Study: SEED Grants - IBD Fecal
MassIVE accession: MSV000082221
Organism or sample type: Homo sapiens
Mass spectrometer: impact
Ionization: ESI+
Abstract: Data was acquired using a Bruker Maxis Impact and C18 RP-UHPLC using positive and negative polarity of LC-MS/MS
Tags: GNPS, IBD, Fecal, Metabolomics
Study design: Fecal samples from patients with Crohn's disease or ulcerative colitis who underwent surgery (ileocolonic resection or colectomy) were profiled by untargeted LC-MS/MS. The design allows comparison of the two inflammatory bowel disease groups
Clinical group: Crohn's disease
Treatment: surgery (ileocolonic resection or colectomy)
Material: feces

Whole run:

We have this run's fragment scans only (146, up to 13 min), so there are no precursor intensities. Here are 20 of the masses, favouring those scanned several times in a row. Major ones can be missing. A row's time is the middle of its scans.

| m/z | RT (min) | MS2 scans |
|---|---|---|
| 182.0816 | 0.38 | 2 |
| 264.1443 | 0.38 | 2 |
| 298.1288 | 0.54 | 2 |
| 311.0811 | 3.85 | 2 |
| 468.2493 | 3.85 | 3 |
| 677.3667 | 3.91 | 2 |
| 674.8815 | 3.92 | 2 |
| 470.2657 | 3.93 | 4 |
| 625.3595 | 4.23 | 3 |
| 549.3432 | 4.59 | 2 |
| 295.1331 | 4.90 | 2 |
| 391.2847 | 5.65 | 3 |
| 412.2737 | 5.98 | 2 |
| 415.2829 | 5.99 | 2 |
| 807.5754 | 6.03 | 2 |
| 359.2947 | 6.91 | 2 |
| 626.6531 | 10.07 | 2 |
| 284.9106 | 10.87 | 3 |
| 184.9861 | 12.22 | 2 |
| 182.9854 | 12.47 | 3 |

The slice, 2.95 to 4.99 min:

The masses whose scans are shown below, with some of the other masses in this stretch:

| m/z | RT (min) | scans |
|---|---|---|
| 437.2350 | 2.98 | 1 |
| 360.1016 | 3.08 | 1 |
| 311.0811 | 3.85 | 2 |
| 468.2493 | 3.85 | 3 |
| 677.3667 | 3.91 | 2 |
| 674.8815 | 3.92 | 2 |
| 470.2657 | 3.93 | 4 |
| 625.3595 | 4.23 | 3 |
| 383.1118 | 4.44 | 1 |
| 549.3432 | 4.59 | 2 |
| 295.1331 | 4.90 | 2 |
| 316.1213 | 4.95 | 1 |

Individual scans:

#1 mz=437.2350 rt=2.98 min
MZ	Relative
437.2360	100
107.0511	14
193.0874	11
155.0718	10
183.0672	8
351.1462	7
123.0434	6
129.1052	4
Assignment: Best ion formula, uncertain: C18H38NaO10+. This ion alone may not settle the call.

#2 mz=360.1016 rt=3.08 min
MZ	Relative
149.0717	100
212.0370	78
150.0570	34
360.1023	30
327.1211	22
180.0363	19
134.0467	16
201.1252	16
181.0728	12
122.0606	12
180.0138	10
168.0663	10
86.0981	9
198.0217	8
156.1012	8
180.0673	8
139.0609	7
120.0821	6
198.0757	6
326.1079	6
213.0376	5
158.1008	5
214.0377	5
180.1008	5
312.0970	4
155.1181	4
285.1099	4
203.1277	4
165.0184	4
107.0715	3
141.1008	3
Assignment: [M+H]+ of C17H17N3O4S, probably Omeprazole sulfide 5-carboxylic acid, COc1ccc2nc(SCc3ncc(C(=O)O)c(OC)c3C)[nH]c2c1. This scan alone may not settle the call.
Peak assignments:
  120.0821 C8H10N+
  122.0606 C7H8NO+
  149.0717 C8H9N2O+ (*c1nc2ccc(OC)cc2[nH]1)
  168.0663 C8H10NO3+ (*c1ncc(C(=O)O)c(OC)c1C)
  180.0363 C8H8N2OS+•
  180.0673 C9H10NO3+ (*Cc1ncc(C(=O)O)c(OC)c1C)
  360.1023 C17H18N3O4S+ (precursor)
Possible structures for C17H17N3O4S [M+H]+ (probability):
  Omeprazole sulfide 5-carboxylic acid, COc1ccc2nc(SCc3ncc(C(=O)O)c(OC)c3C)[nH]c2c1 77%
  COC(=O)c1c[nH]c(CSc2nc3ccc(OC)cc3[nH]2)c(C)c1=O (in silico) 3%
  something else 20%

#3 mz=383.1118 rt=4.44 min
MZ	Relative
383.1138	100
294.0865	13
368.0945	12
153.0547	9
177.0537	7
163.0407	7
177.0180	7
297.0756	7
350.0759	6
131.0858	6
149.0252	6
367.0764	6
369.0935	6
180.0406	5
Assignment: Best ion formula, uncertain: C21H19O7+. This scan alone may not settle the call.

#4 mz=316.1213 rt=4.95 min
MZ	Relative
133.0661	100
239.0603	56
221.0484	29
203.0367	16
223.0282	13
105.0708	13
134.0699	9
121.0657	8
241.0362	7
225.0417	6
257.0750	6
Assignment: Small ions: 121.0657 C8H9O+, 105.0708 C8H9+. No formula scored well. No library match.

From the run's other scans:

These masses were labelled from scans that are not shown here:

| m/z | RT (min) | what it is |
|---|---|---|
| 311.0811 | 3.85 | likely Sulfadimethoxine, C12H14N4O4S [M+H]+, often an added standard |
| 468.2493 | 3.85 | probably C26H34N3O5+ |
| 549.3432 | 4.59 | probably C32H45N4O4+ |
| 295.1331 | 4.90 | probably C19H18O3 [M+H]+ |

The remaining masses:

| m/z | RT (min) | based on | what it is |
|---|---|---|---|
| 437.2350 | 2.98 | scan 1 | tentatively C18H38NaO10+ |
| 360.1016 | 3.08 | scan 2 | likely Omeprazole sulfide 5-carboxylic acid, C17H17N3O4S [M+H]+ |
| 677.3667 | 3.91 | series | likely a PEG-type polymer or detergent, one of a series with steps of C2H4O |
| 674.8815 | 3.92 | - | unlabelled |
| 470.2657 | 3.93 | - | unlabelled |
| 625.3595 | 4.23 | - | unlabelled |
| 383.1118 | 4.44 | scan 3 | tentatively C21H19O7+ |
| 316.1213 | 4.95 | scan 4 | unlabelled |